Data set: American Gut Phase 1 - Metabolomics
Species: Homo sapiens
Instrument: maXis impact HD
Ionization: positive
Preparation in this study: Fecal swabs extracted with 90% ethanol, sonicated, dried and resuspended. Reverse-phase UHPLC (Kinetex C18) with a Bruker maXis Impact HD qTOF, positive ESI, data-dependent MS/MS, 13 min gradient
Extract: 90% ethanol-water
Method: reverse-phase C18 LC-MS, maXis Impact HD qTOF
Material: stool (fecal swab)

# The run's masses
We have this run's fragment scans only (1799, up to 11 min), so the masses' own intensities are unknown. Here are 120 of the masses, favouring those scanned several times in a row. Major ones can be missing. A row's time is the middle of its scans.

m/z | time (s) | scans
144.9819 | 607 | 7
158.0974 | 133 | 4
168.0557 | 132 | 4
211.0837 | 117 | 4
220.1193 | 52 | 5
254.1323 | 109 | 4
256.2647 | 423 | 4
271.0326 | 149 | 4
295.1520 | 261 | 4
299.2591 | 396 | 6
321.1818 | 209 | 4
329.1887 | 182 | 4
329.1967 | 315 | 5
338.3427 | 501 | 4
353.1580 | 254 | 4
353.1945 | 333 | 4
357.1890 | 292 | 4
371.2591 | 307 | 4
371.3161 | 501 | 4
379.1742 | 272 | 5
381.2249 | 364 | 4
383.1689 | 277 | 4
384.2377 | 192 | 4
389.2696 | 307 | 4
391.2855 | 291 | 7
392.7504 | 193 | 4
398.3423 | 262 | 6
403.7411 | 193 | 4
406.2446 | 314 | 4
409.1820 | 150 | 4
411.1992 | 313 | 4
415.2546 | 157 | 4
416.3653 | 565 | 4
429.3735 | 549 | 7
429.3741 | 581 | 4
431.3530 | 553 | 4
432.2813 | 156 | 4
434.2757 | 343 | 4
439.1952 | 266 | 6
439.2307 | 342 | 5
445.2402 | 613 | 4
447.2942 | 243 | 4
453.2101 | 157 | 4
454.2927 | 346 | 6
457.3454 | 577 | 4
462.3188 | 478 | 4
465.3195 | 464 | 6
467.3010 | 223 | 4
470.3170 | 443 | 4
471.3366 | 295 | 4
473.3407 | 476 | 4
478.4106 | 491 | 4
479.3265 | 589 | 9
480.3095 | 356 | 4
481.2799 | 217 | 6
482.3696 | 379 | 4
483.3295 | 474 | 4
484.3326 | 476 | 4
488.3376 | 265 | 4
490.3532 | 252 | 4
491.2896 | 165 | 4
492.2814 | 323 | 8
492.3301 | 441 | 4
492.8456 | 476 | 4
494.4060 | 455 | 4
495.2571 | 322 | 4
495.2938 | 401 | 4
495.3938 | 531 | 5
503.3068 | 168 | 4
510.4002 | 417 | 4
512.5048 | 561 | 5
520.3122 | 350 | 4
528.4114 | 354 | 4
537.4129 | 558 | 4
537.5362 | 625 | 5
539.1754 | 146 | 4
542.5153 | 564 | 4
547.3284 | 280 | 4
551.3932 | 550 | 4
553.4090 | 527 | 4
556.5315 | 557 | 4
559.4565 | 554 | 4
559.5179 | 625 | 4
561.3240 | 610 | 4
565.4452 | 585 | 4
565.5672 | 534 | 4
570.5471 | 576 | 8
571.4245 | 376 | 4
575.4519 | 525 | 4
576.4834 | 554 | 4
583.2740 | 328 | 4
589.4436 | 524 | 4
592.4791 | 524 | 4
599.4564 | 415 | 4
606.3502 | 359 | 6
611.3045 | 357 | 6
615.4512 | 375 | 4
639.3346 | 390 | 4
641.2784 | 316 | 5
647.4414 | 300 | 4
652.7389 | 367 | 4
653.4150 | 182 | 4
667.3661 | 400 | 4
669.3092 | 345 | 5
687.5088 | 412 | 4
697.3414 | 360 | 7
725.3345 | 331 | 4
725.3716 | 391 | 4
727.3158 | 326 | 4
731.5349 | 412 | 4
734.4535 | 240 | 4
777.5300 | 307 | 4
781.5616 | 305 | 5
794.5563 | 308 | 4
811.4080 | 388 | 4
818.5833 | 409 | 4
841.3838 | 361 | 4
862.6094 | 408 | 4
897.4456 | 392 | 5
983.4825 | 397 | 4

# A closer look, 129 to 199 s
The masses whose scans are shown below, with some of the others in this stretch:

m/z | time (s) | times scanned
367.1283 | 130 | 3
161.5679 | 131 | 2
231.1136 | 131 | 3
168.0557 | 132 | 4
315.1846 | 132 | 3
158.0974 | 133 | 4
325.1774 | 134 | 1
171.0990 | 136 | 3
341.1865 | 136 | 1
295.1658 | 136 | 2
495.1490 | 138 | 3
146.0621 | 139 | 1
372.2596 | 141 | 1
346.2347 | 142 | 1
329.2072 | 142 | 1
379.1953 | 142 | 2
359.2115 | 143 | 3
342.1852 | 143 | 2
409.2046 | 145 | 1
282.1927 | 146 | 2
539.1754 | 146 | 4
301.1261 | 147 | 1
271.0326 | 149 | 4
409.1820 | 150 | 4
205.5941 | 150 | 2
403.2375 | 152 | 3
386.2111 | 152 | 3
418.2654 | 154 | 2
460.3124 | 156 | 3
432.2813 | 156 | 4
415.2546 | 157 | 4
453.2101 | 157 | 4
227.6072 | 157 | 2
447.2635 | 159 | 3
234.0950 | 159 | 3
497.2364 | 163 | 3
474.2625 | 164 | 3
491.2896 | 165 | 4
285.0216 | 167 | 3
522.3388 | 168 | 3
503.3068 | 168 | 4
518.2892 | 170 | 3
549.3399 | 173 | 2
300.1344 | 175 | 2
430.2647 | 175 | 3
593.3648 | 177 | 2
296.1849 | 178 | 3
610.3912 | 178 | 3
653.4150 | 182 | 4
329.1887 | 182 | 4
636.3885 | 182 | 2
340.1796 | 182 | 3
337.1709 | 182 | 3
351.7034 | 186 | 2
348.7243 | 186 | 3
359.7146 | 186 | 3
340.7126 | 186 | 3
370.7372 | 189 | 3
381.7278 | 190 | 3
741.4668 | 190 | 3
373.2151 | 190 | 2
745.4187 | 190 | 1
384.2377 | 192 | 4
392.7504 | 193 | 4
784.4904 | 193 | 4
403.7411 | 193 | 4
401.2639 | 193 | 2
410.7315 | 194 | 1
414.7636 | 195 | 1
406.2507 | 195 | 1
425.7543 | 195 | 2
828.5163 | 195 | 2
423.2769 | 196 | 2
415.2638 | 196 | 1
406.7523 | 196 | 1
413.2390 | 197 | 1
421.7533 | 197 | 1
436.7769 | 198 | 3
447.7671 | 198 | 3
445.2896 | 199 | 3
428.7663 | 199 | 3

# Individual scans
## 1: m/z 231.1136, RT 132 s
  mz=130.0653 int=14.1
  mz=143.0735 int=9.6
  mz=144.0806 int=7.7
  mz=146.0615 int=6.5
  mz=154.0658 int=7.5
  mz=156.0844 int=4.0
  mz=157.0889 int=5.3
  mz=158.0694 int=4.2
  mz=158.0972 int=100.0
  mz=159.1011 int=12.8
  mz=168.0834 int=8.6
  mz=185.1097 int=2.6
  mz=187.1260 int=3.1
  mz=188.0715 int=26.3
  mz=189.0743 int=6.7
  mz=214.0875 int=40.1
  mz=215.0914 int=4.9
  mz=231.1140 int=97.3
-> Ion formula C13H15N2O2+; adduct and structure open. This scan alone may not settle the call.

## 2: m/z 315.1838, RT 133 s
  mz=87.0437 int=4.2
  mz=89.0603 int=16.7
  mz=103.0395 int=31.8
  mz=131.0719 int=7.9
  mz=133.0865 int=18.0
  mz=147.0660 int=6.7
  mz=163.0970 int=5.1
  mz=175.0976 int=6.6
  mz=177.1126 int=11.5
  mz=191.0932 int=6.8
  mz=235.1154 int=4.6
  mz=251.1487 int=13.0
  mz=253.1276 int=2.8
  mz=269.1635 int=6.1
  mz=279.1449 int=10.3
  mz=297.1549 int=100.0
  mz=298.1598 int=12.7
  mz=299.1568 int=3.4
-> Probably not a sample metabolite as such: magnesium adduct ion, MgC15H31O3S+.

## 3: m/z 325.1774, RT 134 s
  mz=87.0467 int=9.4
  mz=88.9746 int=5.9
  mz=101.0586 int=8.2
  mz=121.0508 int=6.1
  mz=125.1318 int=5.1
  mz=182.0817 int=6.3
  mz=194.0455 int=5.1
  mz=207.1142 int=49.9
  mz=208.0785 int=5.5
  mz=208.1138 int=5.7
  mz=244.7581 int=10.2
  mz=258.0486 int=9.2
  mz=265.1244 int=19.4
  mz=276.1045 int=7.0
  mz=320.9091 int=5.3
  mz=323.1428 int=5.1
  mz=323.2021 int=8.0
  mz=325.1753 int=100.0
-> Tentative composition C16H25N2O5+. This scan alone may not settle the call.

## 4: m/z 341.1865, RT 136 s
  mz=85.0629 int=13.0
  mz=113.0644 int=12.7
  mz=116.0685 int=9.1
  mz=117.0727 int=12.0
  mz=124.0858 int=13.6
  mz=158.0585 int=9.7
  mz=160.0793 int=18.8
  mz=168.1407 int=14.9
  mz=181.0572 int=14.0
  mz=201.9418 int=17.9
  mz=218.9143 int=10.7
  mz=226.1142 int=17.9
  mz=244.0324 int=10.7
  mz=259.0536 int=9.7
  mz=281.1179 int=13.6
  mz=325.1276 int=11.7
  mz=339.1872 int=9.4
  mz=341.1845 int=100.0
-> Tentative composition C20H25N2O3+. This scan alone may not settle the call. Some main peaks are unassigned, so the spectrum may be mixed.

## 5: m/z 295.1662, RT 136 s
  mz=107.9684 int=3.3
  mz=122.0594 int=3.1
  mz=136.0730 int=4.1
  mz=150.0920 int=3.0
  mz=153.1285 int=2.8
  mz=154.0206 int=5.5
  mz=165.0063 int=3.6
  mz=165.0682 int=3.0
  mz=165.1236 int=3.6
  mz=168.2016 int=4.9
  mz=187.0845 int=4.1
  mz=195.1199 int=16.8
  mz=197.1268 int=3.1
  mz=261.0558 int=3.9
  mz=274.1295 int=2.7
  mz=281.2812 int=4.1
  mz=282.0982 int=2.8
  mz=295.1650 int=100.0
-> Tentative composition C15H23N2O4+. This scan alone may not settle the call.

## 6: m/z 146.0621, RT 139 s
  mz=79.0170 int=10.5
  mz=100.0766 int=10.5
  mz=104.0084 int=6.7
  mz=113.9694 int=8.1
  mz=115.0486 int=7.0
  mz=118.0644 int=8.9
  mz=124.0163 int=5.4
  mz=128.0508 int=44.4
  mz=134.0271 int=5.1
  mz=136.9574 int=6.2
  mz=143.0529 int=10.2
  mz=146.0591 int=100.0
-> Losses from the precursor: H2O to 128.0508. Formula: undetermined. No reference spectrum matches.

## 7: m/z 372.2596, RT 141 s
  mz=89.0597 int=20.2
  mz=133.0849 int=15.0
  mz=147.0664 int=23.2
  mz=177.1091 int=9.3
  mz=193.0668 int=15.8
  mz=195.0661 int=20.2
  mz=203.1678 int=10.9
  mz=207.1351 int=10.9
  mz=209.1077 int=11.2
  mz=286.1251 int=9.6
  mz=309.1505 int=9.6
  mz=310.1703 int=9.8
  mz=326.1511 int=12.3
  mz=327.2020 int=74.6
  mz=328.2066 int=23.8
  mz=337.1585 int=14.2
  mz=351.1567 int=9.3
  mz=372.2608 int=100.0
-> Losses from the precursor: C2H7N to 327.2020. By mass alone: 89.0597 C4H9O2+. Often a marker: 89.0597 (polyethylene glycol unit); isomers are possible. Formula: undetermined. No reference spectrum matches.

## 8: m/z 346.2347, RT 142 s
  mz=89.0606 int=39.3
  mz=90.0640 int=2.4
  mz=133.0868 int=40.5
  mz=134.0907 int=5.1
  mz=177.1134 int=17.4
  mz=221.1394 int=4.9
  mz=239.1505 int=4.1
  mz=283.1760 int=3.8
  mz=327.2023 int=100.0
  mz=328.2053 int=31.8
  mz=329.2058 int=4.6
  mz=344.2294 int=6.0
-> Tentatively heptaethylene glycol, OCCOCCOCCOCCOCCOCCOCCO (C14H30O8, [M+NH4]+). What was isolated is the M+2 isotope of that ion.

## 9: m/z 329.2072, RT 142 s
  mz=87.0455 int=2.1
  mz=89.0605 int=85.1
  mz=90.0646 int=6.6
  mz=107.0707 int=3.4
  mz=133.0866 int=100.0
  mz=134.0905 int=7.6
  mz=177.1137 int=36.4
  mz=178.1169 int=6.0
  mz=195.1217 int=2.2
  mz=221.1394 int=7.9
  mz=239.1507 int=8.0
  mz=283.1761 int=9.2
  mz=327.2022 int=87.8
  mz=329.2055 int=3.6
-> By mass alone: 89.0605 C4H9O2+. Often a marker: 89.0605 (polyethylene glycol unit); isomers are possible. Formula: undetermined. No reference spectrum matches.

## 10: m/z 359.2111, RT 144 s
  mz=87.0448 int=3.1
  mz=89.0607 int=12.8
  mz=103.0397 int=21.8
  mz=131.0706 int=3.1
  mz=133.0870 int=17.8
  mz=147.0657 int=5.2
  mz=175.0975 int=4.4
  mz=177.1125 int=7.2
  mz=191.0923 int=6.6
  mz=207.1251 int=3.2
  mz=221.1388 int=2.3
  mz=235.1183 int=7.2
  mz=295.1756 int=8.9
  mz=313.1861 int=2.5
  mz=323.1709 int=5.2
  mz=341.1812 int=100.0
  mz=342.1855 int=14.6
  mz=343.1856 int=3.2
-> Probably not a sample metabolite as such: magnesium adduct ion, MgC17H35O4S+.

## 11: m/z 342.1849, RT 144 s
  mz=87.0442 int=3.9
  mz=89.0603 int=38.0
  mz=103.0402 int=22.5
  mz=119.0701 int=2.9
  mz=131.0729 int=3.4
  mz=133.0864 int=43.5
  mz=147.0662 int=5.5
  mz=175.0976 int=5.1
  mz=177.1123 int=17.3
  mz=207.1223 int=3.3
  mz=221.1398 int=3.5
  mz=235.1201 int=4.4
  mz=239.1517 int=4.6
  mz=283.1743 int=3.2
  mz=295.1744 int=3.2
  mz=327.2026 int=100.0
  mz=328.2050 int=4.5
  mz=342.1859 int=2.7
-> Probably not a sample metabolite as such: magnesium adduct ion, MgC18H28N3S+.

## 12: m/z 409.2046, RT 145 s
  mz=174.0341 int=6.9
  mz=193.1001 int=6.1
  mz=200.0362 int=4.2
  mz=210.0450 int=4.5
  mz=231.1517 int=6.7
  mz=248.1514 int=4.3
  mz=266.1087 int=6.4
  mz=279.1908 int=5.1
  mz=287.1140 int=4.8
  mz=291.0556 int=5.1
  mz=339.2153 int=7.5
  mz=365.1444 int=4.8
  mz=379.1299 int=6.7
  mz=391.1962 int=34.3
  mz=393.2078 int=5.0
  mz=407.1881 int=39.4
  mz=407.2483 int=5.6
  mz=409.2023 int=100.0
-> Formula: undetermined. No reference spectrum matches.

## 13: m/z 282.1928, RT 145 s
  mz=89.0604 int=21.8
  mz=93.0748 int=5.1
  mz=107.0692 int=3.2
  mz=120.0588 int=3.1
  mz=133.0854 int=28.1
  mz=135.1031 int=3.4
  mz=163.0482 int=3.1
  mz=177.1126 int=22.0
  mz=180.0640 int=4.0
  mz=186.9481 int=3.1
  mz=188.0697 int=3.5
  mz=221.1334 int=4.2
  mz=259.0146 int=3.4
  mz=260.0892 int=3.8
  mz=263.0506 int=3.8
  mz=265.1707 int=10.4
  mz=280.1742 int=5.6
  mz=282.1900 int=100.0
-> Tentative composition C12H28NO6+. This scan alone may not settle the call.
Peak assignments:
- 89.0604 C4H9O2+ (loss of C8H19NO4)
- 107.0692 C4H11O3+ (loss of C8H17NO3)
- 177.1126 C8H17O4+ (loss of C4H11NO2)
- 282.1900 precursor

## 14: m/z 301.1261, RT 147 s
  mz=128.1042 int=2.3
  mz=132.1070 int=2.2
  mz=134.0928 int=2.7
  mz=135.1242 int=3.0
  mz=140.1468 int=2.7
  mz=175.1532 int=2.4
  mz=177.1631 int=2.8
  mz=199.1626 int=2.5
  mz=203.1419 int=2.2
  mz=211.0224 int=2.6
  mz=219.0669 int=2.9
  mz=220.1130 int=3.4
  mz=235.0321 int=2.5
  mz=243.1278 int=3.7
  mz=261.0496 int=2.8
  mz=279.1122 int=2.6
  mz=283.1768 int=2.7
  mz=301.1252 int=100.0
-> Tentative composition C12H22NaO7+. Another ion of the same compound would help confirm this.

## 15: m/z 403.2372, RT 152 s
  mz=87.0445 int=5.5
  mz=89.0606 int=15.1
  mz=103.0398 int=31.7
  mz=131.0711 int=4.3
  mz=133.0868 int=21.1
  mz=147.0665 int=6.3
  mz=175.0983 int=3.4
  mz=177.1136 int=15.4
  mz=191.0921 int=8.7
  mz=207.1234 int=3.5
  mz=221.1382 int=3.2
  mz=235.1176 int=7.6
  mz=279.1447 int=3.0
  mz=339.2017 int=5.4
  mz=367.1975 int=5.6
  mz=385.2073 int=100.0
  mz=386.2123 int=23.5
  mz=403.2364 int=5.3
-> Probably not a sample metabolite as such: magnesium adduct ion, MgC14H36N4O6Na+.

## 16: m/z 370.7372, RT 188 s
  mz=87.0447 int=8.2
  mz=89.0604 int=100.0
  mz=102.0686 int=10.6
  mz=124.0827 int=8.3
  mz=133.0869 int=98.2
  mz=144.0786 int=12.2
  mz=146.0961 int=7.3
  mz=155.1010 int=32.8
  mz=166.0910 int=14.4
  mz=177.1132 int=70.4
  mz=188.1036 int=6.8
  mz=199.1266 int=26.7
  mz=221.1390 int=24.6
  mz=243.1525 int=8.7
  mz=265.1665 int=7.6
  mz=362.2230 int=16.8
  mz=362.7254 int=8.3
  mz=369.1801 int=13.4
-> By mass alone: 146.0961 C10H12N+, 89.0604 C4H9O2+, 87.0447 C4H7O2+. Often a marker: 89.0604 (polyethylene glycol unit); isomers are possible. Formula: undetermined. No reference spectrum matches.

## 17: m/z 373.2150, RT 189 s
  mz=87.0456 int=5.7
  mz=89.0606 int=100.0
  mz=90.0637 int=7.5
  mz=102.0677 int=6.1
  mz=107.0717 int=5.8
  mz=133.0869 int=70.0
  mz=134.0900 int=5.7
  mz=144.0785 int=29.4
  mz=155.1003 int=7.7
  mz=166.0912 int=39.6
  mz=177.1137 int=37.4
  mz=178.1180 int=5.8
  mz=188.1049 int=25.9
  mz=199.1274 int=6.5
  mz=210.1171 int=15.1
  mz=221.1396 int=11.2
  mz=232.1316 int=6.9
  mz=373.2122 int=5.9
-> Probably not a sample metabolite as such: magnesium adduct ion, MgC11H33N4O8+.

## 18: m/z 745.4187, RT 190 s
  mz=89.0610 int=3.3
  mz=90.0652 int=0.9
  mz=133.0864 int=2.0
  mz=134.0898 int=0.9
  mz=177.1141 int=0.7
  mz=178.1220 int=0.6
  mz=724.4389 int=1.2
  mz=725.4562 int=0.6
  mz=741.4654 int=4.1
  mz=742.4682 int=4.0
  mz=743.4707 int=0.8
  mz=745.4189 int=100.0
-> Tentative composition C32H66NaO17+. This scan alone may not settle the call.

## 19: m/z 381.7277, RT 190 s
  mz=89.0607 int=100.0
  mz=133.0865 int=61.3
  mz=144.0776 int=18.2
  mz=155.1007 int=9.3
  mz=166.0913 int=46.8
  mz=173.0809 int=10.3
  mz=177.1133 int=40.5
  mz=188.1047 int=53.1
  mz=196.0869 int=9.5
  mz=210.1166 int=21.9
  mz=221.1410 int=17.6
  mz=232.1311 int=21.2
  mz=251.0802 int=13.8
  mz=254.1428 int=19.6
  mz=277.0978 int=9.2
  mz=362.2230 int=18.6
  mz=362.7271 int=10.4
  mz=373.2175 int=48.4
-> Formula: undetermined. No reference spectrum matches.

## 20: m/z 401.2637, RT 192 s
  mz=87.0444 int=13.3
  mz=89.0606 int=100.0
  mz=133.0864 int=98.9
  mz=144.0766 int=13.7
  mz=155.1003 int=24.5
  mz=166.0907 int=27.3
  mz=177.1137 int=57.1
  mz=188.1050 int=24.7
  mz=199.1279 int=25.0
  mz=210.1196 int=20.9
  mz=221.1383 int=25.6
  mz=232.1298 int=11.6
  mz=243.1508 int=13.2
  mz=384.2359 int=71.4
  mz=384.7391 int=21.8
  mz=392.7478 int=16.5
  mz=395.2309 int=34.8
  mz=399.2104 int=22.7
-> Tentative composition C20H37N2O6+. This scan alone may not settle the call.
Peak assignments:
- 87.0444 C4H7O2+
- 177.1137 C11H15NO+•
- 221.1383 C10H21O5+ (loss of C10H16N2O)
- 384.2359 C20H34NO6+ (loss of NH3)

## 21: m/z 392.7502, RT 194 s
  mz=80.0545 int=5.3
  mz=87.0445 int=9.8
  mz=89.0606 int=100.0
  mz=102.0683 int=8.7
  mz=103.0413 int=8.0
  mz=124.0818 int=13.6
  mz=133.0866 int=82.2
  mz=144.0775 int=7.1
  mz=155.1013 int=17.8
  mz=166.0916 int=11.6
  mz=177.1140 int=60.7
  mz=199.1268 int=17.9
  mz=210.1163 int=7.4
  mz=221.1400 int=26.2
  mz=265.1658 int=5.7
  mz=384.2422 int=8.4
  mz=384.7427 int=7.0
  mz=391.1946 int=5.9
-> By mass alone: 87.0445 C4H7O2+. Formula: undetermined. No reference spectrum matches.

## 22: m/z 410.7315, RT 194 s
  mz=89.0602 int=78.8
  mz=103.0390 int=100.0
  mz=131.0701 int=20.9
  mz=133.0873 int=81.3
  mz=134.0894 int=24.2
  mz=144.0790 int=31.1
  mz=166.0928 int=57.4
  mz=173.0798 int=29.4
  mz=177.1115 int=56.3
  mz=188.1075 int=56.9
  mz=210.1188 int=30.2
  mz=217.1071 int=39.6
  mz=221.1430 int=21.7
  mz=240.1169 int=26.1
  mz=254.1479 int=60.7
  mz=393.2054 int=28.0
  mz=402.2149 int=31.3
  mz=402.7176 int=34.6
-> By mass alone: 103.0390 C4H7O3+, 89.0602 C4H9O2+. Often a marker: 89.0602 (polyethylene glycol unit); isomers are possible. Formula: undetermined. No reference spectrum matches.

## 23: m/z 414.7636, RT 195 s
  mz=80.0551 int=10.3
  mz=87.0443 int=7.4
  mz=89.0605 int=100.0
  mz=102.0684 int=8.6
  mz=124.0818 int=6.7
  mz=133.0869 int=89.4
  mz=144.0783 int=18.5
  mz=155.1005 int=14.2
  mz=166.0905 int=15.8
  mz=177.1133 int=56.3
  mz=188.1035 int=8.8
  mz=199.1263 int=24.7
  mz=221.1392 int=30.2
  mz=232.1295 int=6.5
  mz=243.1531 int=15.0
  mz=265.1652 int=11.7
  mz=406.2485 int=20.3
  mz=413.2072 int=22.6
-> By mass alone: 89.0605 C4H9O2+, 87.0443 C4H7O2+. Often a marker: 89.0605 (polyethylene glycol unit); isomers are possible. Formula: undetermined. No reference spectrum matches.

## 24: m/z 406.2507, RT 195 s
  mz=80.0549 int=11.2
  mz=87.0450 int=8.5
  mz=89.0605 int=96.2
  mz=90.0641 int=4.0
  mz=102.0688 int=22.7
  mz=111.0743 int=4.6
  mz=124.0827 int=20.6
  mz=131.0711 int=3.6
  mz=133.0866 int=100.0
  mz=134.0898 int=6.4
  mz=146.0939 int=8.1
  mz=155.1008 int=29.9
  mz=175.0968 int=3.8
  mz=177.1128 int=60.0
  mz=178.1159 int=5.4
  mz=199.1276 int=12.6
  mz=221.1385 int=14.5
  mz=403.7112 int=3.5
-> By mass alone: 89.0605 C4H9O2+. Often a marker: 89.0605 (polyethylene glycol unit); isomers are possible. Formula: undetermined. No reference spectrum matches.

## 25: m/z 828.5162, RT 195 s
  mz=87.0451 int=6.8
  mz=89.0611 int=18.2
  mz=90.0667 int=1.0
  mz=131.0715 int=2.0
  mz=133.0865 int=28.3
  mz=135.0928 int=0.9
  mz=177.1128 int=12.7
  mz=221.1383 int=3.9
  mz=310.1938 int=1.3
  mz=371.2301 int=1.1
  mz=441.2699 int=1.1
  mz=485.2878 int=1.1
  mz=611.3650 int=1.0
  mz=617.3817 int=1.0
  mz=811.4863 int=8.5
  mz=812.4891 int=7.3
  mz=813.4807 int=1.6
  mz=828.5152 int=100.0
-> Tentatively OCCOCCOCCOCCOCCOCCOCCOCCOCCOCCOCCOCCOCCOCCOCCOCCOCCOCCO (C36H74O19, [M+NH4]+). This scan alone may not settle the call.
Possible structures for C36H74O19 [M+NH4]+ (probability):
- OCCOCCOCCOCCOCCOCCOCCOCCOCCOCCOCCOCCOCCOCCOCCOCCOCCOCCO: 0.65
- something else: 0.35
Peak assignments:
- 177.1128 C8H17O4+
- 221.1383 C10H21O5+
- 441.2699 C20H41O10+
- 811.4863 C36H75O19+ (loss of NH3)
- 828.5152 precursor

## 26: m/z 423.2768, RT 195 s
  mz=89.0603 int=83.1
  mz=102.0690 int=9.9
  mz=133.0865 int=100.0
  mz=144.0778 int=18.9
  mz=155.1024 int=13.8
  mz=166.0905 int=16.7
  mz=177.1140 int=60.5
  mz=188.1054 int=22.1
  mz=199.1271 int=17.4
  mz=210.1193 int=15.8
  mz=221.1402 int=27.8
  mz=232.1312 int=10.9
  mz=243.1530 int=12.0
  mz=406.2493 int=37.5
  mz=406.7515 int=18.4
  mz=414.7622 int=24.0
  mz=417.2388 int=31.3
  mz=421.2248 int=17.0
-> Losses from the precursor: NH3 to 406.2493. By mass alone: 89.0603 C4H9O2+. Often a marker: 89.0603 (polyethylene glycol unit); isomers are possible. Formula: undetermined. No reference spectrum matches.

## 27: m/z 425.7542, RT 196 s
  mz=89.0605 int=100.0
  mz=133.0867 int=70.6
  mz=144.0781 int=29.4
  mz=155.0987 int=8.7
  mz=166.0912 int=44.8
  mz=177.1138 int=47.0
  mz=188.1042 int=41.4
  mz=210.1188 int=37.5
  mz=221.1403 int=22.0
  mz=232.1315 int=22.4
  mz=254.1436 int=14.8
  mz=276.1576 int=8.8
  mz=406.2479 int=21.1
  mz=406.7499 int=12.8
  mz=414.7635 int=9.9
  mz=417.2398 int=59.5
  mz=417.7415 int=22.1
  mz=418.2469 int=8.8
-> By mass alone: 89.0605 C4H9O2+. Often a marker: 89.0605 (polyethylene glycol unit); isomers are possible. Formula: undetermined. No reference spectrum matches.

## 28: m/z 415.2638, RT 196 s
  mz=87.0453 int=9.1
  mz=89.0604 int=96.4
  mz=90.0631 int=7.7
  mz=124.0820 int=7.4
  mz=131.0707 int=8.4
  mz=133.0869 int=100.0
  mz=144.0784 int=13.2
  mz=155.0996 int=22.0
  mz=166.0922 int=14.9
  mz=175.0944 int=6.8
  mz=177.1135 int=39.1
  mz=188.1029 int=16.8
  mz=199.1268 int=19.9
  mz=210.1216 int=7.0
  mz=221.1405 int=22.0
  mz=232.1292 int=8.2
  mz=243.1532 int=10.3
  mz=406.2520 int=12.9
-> By mass alone: 131.0707 C6H11O3+, 89.0604 C4H9O2+. Often a marker: 89.0604 (polyethylene glycol unit); isomers are possible. Formula: undetermined. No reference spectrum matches.

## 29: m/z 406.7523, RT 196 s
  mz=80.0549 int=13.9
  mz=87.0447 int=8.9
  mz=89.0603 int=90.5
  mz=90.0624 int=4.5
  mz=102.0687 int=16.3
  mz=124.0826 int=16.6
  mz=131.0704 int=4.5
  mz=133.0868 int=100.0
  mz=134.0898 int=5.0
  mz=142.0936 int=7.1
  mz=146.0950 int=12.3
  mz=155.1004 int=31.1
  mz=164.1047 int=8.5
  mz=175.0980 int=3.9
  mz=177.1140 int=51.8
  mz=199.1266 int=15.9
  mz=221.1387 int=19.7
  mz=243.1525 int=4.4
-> By mass alone: 89.0603 C4H9O2+, 87.0447 C4H7O2+. Often a marker: 89.0603 (polyethylene glycol unit); isomers are possible. Formula: undetermined. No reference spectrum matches.

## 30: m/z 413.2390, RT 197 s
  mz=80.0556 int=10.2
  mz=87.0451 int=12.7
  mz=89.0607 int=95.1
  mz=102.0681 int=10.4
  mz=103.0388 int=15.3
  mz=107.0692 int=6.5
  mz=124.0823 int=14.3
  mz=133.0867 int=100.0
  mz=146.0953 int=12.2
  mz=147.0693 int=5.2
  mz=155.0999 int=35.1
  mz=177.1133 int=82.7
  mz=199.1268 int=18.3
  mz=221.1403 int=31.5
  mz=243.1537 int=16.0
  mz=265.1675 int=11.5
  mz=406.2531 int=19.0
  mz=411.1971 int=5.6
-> Probably not a sample metabolite as such: magnesium adduct ion, MgC15H39N3O6S+.

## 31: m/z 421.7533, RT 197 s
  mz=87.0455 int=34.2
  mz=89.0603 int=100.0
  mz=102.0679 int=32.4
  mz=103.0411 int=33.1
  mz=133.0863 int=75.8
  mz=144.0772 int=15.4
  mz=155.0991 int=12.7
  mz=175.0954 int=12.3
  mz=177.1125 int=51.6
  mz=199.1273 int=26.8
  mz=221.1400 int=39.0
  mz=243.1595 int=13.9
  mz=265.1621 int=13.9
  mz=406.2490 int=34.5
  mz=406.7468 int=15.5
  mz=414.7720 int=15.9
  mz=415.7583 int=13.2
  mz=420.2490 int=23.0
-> By mass alone: 89.0603 C4H9O2+. Often a marker: 89.0603 (polyethylene glycol unit); isomers are possible. Formula: undetermined. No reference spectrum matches.

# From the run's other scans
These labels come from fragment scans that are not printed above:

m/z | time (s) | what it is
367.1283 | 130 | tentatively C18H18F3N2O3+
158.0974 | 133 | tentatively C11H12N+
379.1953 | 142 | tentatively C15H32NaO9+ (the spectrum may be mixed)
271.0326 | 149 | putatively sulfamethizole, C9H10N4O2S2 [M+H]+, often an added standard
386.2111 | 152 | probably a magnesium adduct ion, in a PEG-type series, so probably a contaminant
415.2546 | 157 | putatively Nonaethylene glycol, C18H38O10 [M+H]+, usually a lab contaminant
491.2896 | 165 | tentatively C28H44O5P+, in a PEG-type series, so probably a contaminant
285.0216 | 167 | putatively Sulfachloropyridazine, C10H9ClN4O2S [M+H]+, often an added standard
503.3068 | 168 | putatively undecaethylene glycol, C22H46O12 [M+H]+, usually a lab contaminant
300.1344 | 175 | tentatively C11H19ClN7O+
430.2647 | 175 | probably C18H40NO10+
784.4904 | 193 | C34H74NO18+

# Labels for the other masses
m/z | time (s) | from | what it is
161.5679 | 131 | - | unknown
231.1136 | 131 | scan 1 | probably C13H15N2O2+
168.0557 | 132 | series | probably an ethoxylated polymer, one of a series with steps of C2H4O
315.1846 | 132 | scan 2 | probably a magnesium adduct ion, in a PEG-type series, so probably a contaminant
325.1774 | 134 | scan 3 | tentatively C16H25N2O5+
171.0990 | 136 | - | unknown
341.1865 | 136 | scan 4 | tentatively C20H25N2O3+ (the spectrum may be mixed)
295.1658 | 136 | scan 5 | tentatively C15H23N2O4+
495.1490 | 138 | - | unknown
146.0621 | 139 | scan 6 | unknown
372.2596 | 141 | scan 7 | unknown
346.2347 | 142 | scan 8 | perhaps an isotope peak of C14H34NO8+
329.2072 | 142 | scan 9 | unknown
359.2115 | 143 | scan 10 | probably a magnesium adduct ion, in a PEG-type series, so probably a contaminant
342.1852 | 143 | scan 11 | probably a magnesium adduct ion, in a PEG-type series, so probably a contaminant
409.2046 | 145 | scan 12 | unknown
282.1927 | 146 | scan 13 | tentatively C12H28NO6+
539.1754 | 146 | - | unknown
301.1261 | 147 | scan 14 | tentatively C12H22NaO7+
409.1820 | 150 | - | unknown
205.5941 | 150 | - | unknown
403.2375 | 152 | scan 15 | probably a magnesium adduct ion, in a PEG-type series, so probably a contaminant
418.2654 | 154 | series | probably an ethoxylated polymer, one of a series with steps of C2H4O
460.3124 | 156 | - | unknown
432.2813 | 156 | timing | probably [M+NH4]+ of the molecule that gives 415.2546 (putatively Nonaethylene glycol), usually a lab contaminant
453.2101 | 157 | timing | probably [M+K]+ of the molecule that gives 415.2546 (putatively Nonaethylene glycol), usually a lab contaminant
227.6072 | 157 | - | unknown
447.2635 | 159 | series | probably an ethoxylated polymer, one of a series with steps of C2H4O
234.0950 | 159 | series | probably an ethoxylated polymer, one of a series with steps of C2H4O
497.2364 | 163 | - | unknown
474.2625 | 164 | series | probably an ethoxylated polymer, one of a series with steps of C2H4O
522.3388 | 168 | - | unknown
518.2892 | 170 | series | probably an ethoxylated polymer, one of a series with steps of C2H4O
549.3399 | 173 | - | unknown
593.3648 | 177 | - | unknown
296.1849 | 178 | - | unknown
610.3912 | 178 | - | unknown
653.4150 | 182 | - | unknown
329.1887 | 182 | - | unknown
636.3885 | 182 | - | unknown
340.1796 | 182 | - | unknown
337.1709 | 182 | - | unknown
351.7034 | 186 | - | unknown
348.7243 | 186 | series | probably an ethoxylated polymer, one of a series with steps of C2H4O
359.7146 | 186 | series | probably an ethoxylated polymer, one of a series with steps of C2H4O
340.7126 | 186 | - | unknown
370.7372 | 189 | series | probably an ethoxylated polymer, one of a series with steps of C2H4O
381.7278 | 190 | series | probably an ethoxylated polymer, one of a series with steps of C2H4O
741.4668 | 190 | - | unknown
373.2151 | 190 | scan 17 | probably a magnesium adduct ion
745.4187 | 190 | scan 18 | tentatively C32H66NaO17+
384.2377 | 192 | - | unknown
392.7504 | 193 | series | probably an ethoxylated polymer, one of a series with steps of C2H4O
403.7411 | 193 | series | probably an ethoxylated polymer, one of a series with steps of C2H4O
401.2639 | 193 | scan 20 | tentatively C20H37N2O6+
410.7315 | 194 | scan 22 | unknown
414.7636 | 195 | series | probably an ethoxylated polymer, one of a series with steps of C2H4O
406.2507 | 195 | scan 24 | unknown
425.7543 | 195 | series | probably an ethoxylated polymer, one of a series with steps of C2H4O
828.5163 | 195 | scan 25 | tentatively OCCOCCOCCOCCOCCOCCOCCOCCOCCOCCOCCOCCOCCOCCOCCOCCOCCOCCO, C36H74O19 [M+NH4]+, usually a lab contaminant
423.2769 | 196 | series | probably an ethoxylated polymer, one of a series with steps of C2H4O
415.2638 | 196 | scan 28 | unknown
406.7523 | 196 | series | probably an ethoxylated polymer, one of a series with steps of C2H4O
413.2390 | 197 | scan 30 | probably a magnesium adduct ion
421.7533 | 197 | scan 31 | unknown
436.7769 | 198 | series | probably an ethoxylated polymer, one of a series with steps of C2H4O
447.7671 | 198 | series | probably an ethoxylated polymer, one of a series with steps of C2H4O
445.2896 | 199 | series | probably an ethoxylated polymer, one of a series with steps of C2H4O
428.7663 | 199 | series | probably an ethoxylated polymer, one of a series with steps of C2H4O

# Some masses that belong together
- At 157 s, 3 masses probably come from one molecule, putatively Nonaethylene glycol (C18H38O10), usually a lab contaminant: 415.2546 [M+H]+, 432.2813 [M+NH4]+ and 453.2101 [M+K]+.